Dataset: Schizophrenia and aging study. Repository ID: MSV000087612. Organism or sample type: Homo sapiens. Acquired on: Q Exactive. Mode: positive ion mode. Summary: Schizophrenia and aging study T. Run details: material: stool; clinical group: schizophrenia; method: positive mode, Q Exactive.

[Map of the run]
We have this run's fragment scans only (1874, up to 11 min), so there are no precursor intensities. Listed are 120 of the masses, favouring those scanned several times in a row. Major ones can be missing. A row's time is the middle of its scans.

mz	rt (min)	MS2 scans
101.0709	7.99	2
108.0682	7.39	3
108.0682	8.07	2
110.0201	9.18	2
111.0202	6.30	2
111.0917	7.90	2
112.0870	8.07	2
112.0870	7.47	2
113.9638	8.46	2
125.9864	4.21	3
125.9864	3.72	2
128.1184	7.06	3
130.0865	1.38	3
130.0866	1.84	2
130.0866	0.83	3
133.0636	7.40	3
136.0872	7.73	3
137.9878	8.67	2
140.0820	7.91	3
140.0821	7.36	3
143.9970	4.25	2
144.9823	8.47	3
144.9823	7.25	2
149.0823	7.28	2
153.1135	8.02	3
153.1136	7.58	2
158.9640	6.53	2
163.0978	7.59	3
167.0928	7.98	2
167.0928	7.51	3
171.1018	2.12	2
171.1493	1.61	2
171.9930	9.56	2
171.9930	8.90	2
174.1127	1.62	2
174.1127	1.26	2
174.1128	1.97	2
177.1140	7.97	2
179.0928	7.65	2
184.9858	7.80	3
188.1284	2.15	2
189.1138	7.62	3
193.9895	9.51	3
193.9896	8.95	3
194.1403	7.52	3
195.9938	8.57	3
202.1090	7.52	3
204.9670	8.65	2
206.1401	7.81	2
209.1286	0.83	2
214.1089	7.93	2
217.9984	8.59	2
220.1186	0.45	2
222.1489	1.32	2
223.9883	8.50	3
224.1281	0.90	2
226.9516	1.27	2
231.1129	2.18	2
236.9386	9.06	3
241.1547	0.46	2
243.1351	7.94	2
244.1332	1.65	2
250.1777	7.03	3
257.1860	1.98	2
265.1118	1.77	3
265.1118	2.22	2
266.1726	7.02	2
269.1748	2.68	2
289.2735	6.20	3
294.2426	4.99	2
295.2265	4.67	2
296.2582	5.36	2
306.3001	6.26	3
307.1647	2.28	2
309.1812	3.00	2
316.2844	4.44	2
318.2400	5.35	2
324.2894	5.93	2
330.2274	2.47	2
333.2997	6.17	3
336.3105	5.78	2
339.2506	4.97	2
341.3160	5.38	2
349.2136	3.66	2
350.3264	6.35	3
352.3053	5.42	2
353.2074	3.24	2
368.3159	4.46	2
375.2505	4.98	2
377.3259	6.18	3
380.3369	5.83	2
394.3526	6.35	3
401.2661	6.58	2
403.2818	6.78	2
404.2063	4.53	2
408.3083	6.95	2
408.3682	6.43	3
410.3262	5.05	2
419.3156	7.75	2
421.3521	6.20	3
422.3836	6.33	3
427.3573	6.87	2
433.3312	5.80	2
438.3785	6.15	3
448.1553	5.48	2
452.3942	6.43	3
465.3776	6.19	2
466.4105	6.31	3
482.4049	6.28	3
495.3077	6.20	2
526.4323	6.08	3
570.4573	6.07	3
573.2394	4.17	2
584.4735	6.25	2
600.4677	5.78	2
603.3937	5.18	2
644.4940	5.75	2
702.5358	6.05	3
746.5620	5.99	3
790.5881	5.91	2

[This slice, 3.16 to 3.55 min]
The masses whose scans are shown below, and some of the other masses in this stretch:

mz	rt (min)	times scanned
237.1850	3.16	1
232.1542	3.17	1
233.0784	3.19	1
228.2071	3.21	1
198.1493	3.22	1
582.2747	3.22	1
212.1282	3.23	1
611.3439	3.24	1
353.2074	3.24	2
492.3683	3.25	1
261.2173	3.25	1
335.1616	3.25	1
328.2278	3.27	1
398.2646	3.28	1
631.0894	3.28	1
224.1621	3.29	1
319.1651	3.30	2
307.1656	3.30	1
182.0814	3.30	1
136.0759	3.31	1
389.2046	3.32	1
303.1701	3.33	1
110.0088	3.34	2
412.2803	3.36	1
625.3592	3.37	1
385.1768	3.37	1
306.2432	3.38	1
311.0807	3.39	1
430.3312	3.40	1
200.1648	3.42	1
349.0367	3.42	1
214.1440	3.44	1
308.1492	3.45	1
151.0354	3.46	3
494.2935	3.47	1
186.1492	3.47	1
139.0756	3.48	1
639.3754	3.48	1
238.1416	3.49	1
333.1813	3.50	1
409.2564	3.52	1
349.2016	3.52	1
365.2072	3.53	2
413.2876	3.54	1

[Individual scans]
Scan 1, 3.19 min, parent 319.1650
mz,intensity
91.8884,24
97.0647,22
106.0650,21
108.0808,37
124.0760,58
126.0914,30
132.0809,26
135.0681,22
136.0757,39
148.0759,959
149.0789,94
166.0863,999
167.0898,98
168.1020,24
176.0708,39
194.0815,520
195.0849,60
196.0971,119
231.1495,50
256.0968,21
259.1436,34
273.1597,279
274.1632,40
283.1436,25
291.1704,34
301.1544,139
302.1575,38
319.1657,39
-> Likely formula C17H22N2O4 ([M+H]+, ion C17H23N2O4+).
Annotated peaks:
  124.0760 = C7H10NO+ loss of C10H13NO3
  148.0759 = C9H10NO+ loss of C8H13NO3
  166.0863 = C9H12NO2+ loss of C8H11NO2
  194.0815 = C10H12NO3+ loss of C7H11NO
  196.0971 = C10H14NO3+ loss of C7H9NO
  231.1495 = C14H19N2O+ loss of C3H4O3
  273.1597 = C16H21N2O2+ loss of CH2O2
  301.1544 = C17H21N2O3+ loss of H2O
  319.1657 = precursor

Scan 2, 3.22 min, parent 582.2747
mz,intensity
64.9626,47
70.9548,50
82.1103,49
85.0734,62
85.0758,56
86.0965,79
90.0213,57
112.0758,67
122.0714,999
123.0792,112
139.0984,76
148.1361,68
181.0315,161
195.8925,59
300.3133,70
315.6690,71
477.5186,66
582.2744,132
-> Low-mass fragments fit 122.0714 C6H8N3+, 112.0758 C6H10NO+, 86.0965 C5H12N+, 85.0758 C4H9N2+. No confident formula. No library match.

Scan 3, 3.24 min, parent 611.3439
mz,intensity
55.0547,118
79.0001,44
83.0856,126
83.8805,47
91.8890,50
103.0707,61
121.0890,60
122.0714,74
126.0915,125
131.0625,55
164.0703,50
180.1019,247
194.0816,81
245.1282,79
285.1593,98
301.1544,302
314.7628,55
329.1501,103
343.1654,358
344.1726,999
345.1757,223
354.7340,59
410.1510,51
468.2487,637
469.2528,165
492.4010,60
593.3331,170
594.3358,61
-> Likely formula C33H46N4O7 ([M+H]+, ion C33H47N4O7+). Class: Tetrapyrroles and derivatives.
Annotated peaks:
  55.0547 = C4H7+
  83.0856 = C6H11+
  122.0714 = C6H8N3+
  126.0915 = C7H12NO+
  164.0703 = C9H10NO2+
  180.1019 = C10H14NO2+
  194.0816 = C10H12NO3+
  245.1282 = C14H17N2O2+
  285.1593 = C17H21N2O2+
  301.1544 = C17H21N2O3+
  329.1501 = C18H21N2O4+
  343.1654 = C19H23N2O4+
  344.1726 = C19H24N2O4+•
  468.2487 = C26H34N3O5+ loss of C7H13NO2
  593.3331 = C33H45N4O6+ loss of H2O

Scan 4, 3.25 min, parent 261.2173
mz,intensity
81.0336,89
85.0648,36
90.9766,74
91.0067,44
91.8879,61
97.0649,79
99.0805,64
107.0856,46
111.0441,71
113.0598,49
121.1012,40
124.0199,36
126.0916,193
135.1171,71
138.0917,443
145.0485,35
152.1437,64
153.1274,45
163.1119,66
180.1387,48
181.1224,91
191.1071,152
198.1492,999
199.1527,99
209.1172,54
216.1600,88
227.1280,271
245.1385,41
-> Tentative composition C13H29N2O3+. Another ion of the same compound would help confirm this.
Annotated peaks:
  81.0336 = C5H5O+
  97.0649 = C6H9O+
  99.0805 = C6H11O+ loss of C7H18N2O2
  107.0856 = C8H11+
  111.0441 = C6H7O2+
  113.0598 = C6H9O2+
  121.1012 = C9H13+
  126.0916 = C7H12NO+
  135.1171 = C10H15+
  138.0917 = C8H12NO+
  152.1437 = C10H18N+
  153.1274 = C10H17O+
  180.1387 = C11H18NO+
  198.1492 = C11H20NO2+
  216.1600 = C11H22NO3+ loss of C2H7N

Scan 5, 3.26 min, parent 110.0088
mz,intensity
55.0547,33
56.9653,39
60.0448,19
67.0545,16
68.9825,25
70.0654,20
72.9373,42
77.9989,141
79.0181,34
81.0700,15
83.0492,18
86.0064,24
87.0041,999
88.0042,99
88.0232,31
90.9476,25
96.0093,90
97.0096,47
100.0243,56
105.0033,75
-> Likely magnesium adduct ion: MgC3H4NO2+.

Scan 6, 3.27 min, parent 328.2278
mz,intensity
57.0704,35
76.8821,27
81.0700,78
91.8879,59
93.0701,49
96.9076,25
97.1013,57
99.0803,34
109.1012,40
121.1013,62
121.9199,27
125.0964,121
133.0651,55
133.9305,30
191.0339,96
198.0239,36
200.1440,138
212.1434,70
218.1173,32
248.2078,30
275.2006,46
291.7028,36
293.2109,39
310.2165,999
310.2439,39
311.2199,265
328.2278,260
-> Likely formula C21H29NO2 ([M+H]+, ion C21H30NO2+).
Ranked candidates for C21H29NO2 [M+H]+:
  butorphanol, Oc1ccc2c(c1)C13CCCCC1(O)C(C2)N(CC1CCC1)CC3 (35%)
  CCCC1CCC(CC)(CC(=O)O)c2[nH]c3c(CC)cccc3c21 (5%)
  Cc1cc2c(cc1CO)C(=CC(=O)C1CCCCC1)NC(C)(C)C2 (4%)
  CC1(C)CC=C(c2cc(C3(O)CC4CCC(C3)O4)ccc2N)CC1 (3%)
  other (53%)
Annotated peaks:
  81.0700 = C6H9+
  93.0701 = C7H9+
  97.1013 = C7H13+
  109.1012 = C8H13+
  121.1013 = C9H13+
  125.0964 = C8H13O+
  133.0651 = C9H9O+ loss of C12H21NO
  200.1440 = C14H18N+ loss of C7H12O2
  212.1434 = C15H18N+ loss of C6H12O2
  275.2006 = C18H27O2+ loss of C3H3N
  310.2165 = C21H28NO+ loss of H2O
  328.2278 = precursor

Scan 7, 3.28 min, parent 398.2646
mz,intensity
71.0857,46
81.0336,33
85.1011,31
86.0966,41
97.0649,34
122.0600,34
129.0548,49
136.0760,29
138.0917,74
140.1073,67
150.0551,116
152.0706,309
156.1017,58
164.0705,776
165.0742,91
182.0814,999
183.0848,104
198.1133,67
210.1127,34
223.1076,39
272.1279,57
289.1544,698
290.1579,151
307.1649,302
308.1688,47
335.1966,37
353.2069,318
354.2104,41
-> Mass differences fit C2H7N to 353.2069. Low-mass fragments fit 156.1017 C8H14NO2+, 152.0706 C8H10NO2+, 140.1073 C8H14NO+, 138.0917 C8H12NO+. Formula candidates: C20H36N3O5+ 0.28. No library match.

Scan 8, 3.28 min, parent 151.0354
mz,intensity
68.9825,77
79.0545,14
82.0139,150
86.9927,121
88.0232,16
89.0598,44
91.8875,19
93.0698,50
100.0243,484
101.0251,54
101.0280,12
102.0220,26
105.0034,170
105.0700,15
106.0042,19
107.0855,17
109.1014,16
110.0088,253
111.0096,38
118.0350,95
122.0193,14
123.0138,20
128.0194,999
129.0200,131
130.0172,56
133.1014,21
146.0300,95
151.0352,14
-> Likely magnesium adduct ion: MgC5H7N2O2+.

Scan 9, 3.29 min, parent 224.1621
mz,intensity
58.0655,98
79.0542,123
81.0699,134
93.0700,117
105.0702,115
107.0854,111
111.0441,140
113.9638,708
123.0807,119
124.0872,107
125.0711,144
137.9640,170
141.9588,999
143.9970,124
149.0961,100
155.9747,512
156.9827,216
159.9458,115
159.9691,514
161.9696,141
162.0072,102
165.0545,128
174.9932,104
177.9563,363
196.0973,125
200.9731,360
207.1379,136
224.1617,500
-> Likely inorganic or metal-containing ion. This scan alone may not settle the call.

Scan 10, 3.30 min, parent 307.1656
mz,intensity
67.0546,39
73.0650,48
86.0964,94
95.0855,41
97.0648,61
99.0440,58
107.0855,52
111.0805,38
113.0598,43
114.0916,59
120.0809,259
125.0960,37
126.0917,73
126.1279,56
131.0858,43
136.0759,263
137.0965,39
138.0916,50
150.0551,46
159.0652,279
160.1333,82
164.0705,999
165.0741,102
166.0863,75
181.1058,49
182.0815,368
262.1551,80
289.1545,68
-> Tentative composition C16H23N2O4+. This scan alone may not settle the call.
Annotated peaks:
  73.0650 = C4H9O+
  86.0964 = C5H12N+
  95.0855 = C7H11+
  97.0648 = C6H9O+
  99.0440 = C5H7O2+
  107.0855 = C8H11+
  113.0598 = C6H9O2+ loss of C10H14N2O2
  114.0916 = C6H12NO+ loss of C10H11NO3
  120.0809 = C8H10N+ loss of C8H13NO4
  126.0917 = C7H12NO+ loss of C9H11NO3
  126.1279 = C8H16N+ loss of C8H7NO4
  131.0858 = C10H11+ loss of C6H12N2O4
  136.0759 = C8H10NO+ loss of C8H13NO3
  138.0916 = C8H12NO+ loss of C8H11NO3
  150.0551 = C8H8NO2+ loss of C8H15NO2
  159.0652 = C7H11O4+ loss of C9H12N2
  160.1333 = C8H18NO2+ loss of C8H5NO2
  164.0705 = C9H10NO2+ loss of C7H13NO2
  166.0863 = C9H12NO2+ loss of C7H11NO2
  182.0815 = C9H12NO3+ loss of C7H11NO
  289.1545 = C16H21N2O3+ loss of H2O

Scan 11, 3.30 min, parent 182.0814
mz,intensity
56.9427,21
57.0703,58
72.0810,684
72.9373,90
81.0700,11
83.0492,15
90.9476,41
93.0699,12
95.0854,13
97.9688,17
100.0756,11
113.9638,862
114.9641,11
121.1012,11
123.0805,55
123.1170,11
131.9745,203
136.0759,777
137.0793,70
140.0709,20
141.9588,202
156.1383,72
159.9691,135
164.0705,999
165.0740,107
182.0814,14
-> The ion is C9H12NO3+.

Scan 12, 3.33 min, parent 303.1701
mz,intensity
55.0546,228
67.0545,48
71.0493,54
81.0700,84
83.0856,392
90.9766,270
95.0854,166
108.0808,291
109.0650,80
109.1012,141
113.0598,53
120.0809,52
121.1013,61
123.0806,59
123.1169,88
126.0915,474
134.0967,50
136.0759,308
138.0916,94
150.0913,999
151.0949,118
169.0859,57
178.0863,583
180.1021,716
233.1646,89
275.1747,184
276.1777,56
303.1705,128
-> The ion is C17H23N2O3+.
Annotated peaks:
  55.0546 = C4H7+
  67.0545 = C5H7+
  71.0493 = C4H7O+
  81.0700 = C6H9+
  83.0856 = C6H11+
  95.0854 = C7H11+
  108.0808 = C7H10N+ loss of C10H13NO3
  109.0650 = C7H9O+ loss of C10H14N2O2
  109.1012 = C8H13+ loss of C9H10N2O3
  113.0598 = C6H9O2+ loss of C11H14N2O
  120.0809 = C8H10N+ loss of C9H13NO3
  121.1013 = C9H13+ loss of C8H10N2O3
  123.0806 = C8H11O+ loss of C9H12N2O2
  123.1169 = C9H15+ loss of C8H8N2O3
  126.0915 = C7H12NO+ loss of C10H11NO2
  134.0967 = C9H12N+ loss of C8H11NO3
  136.0759 = C8H10NO+ loss of C9H13NO2
  138.0916 = C8H12NO+ loss of C9H11NO2
  150.0913 = C9H12NO+ loss of C8H11NO2
  169.0859 = C9H13O3+ loss of C8H10N2
  178.0863 = C10H12NO2+ loss of C7H11NO
  180.1021 = C10H14NO2+ loss of C7H9NO
  233.1646 = C14H21N2O+ loss of C3H2O2
  275.1747 = C16H23N2O2+ loss of CO
  303.1705 = precursor

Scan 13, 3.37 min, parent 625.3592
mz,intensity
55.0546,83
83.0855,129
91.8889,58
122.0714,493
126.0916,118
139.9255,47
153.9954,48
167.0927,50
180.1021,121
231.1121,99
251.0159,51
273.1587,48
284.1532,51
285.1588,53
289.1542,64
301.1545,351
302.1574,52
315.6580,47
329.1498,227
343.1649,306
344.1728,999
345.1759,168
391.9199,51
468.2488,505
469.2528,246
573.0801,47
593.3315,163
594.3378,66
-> Likely formula C34H48N4O7 ([M+H]+, ion C34H49N4O7+). Class: Tetrapyrroles and derivatives.
Annotated peaks:
  55.0546 = C4H7+
  83.0855 = C6H11+
  122.0714 = C6H8N3+
  126.0916 = C7H12NO+
  167.0927 = C7H11N4O+
  180.1021 = C10H14NO2+
  231.1121 = C13H15N2O2+
  289.1542 = C16H21N2O3+
  301.1545 = C17H21N2O3+
  329.1498 = C18H21N2O4+
  343.1649 = C19H23N2O4+
  344.1728 = C19H24N2O4+•
  468.2488 = C26H34N3O5+ loss of C8H15NO2

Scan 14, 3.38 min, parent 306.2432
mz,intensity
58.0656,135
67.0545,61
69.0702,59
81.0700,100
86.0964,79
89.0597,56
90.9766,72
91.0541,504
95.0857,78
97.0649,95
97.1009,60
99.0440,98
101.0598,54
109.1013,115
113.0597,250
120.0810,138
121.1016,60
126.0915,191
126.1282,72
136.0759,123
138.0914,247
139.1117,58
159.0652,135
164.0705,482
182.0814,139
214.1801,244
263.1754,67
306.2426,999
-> Tentative composition C19H32NO2+.
Annotated peaks:
  58.0656 = C3H8N+
  67.0545 = C5H7+
  69.0702 = C5H9+
  81.0700 = C6H9+
  86.0964 = C5H12N+
  91.0541 = C7H7+
  95.0857 = C7H11+
  97.0649 = C6H9O+
  97.1009 = C7H13+
  99.0440 = C5H7O2+
  101.0598 = C5H9O2+
  109.1013 = C8H13+ loss of C11H19NO2
  113.0597 = C6H9O2+ loss of C13H23N
  120.0810 = C8H10N+ loss of C11H22O2
  121.1016 = C9H13+ loss of C10H19NO2
  126.0915 = C7H12NO+ loss of C12H20O
  126.1282 = C8H16N+ loss of C11H16O2
  136.0759 = C8H10NO+ loss of C11H22O
  138.0914 = C8H12NO+ loss of C11H20O
  139.1117 = C9H15O+ loss of C10H17NO
  164.0705 = C9H10NO2+ loss of C10H22
  214.1801 = C12H24NO2+ loss of C7H8
  306.2426 = precursor

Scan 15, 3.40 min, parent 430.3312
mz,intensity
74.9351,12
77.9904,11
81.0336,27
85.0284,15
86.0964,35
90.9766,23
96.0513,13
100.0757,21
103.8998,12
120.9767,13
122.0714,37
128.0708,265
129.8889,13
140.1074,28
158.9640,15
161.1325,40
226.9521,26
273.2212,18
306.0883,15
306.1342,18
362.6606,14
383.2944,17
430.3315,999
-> The ion is C27H44NO3+.
Annotated peaks:
  81.0336 = C5H5O+
  85.0284 = C4H5O2+
  86.0964 = C5H12N+
  100.0757 = C5H10NO+
  128.0708 = C6H10NO2+
  140.1074 = C8H14NO+
  161.1325 = C12H17+
  273.2212 = C19H29O+ loss of C8H15NO2
  383.2944 = C26H39O2+ loss of CH5NO
  430.3315 = precursor

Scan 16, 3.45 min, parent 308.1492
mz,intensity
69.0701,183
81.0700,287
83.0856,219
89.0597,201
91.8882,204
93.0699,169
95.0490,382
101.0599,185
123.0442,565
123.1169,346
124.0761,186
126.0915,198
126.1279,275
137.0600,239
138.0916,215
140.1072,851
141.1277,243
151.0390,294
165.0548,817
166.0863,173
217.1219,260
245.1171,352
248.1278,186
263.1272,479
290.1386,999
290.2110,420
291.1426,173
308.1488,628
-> The ion is C16H22NO5+.
Annotated peaks:
  69.0701 = C5H9+
  81.0700 = C6H9+
  83.0856 = C6H11+
  89.0597 = C4H9O2+
  93.0699 = C7H9+
  95.0490 = C6H7O+
  101.0599 = C5H9O2+
  123.0442 = C7H7O2+ loss of C9H15NO3
  123.1169 = C9H15+ loss of C7H7NO5
  124.0761 = C7H10NO+ loss of C9H12O4
  126.0915 = C7H12NO+ loss of C9H10O4
  126.1279 = C8H16N+ loss of C8H6O5
  137.0600 = C8H9O2+ loss of C8H13NO3
  138.0916 = C8H12NO+ loss of C8H10O4
  140.1072 = C8H14NO+ loss of C8H8O4
  141.1277 = C9H17O+ loss of C7H5NO4
  151.0390 = C8H7O3+ loss of C8H15NO2
  165.0548 = C9H9O3+ loss of C7H13NO2
  166.0863 = C9H12NO2+ loss of C7H10O3
  217.1219 = C14H17O2+ loss of C2H5NO3
  245.1171 = C15H17O3+ loss of CH5NO2
  248.1278 = C14H18NO3+ loss of C2H4O2
  263.1272 = C15H19O4+ loss of CH3NO
  290.1386 = C16H20NO4+ loss of H2O
  308.1488 = precursor

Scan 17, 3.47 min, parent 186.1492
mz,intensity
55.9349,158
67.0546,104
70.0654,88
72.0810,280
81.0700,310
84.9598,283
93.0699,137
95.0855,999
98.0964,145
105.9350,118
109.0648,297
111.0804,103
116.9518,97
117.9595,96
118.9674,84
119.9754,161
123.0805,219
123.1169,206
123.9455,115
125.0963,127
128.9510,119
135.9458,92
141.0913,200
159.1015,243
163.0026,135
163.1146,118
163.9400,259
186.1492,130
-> The ion is C10H20NO2+.
Annotated peaks:
  67.0546 = C5H7+ loss of C5H13NO2
  81.0700 = C6H9+ loss of C4H11NO2
  93.0699 = C7H9+
  95.0855 = C7H11+ loss of C3H9NO2
  109.0648 = C7H9O+
  111.0804 = C7H11O+ loss of C3H9NO
  123.0805 = C8H11O+
  123.1169 = C9H15+ loss of CH5NO2
  125.0963 = C8H13O+ loss of C2H7NO
  141.0913 = C8H13O2+ loss of C2H7N
  186.1492 = precursor

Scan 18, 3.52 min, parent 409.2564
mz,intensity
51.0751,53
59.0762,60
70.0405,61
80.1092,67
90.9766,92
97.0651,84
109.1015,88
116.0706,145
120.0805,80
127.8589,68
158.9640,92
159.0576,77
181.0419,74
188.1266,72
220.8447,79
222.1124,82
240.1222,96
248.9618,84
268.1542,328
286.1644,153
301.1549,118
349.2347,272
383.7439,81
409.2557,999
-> Mass differences fit C2H4O2 to 349.2347. Low-mass fragments fit 120.0805 C8H10N+, 116.0706 C5H10NO2+, 109.1015 C8H13+, 97.0651 C6H9O+, 70.0405 C2H4N3+. Possible markers: 120.0805 (phenylalanine immonium). No confident formula. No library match.

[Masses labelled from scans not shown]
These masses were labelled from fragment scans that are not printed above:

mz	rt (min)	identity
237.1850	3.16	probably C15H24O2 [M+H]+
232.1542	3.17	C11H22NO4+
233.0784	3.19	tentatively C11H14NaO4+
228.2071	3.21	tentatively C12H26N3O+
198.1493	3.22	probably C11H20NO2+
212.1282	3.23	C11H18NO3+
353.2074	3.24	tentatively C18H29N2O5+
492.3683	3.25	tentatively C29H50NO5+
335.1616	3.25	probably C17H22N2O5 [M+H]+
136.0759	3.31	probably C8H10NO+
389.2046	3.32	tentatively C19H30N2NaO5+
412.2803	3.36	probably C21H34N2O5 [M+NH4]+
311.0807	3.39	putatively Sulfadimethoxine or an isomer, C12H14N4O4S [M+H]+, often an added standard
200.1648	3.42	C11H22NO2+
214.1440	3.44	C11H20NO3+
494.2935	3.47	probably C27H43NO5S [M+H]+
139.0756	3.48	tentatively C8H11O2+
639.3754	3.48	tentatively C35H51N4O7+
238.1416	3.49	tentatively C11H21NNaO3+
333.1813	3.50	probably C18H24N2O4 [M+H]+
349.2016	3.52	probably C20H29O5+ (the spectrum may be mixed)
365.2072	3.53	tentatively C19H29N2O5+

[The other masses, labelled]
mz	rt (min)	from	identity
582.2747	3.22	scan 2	unlabelled
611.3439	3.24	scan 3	probably C33H46N4O7 [M+H]+
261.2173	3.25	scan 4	tentatively C13H29N2O3+
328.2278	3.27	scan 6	probably C21H29NO2 [M+H]+
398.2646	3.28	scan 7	unlabelled
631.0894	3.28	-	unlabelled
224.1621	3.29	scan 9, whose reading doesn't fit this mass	unlabelled
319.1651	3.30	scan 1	probably C17H22N2O4 [M+H]+
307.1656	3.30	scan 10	tentatively C16H23N2O4+
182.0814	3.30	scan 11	probably C9H12NO3+
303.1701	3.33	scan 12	C17H23N2O3+
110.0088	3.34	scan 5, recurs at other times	probably a magnesium adduct ion (perhaps background, or a peak's tail)
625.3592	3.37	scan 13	probably C34H48N4O7 [M+H]+
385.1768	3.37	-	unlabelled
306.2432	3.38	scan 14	tentatively C19H32NO2+
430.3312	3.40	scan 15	C27H44NO3+
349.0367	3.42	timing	probably [M+K]+ of the molecule that gives 311.0807 (putatively Sulfadimethoxine or an isomer), often an added standard
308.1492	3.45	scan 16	C16H22NO5+
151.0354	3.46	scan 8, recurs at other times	probably a magnesium adduct ion (perhaps background, or a peak's tail)
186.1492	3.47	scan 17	C10H20NO2+
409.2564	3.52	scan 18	unlabelled
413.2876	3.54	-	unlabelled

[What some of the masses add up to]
- At 3.39 min, 2 masses probably come from one molecule, putatively Sulfadimethoxine or an isomer (C12H14N4O4S), often an added standard: 311.0807 [M+H]+ and 349.0367 [M+K]+.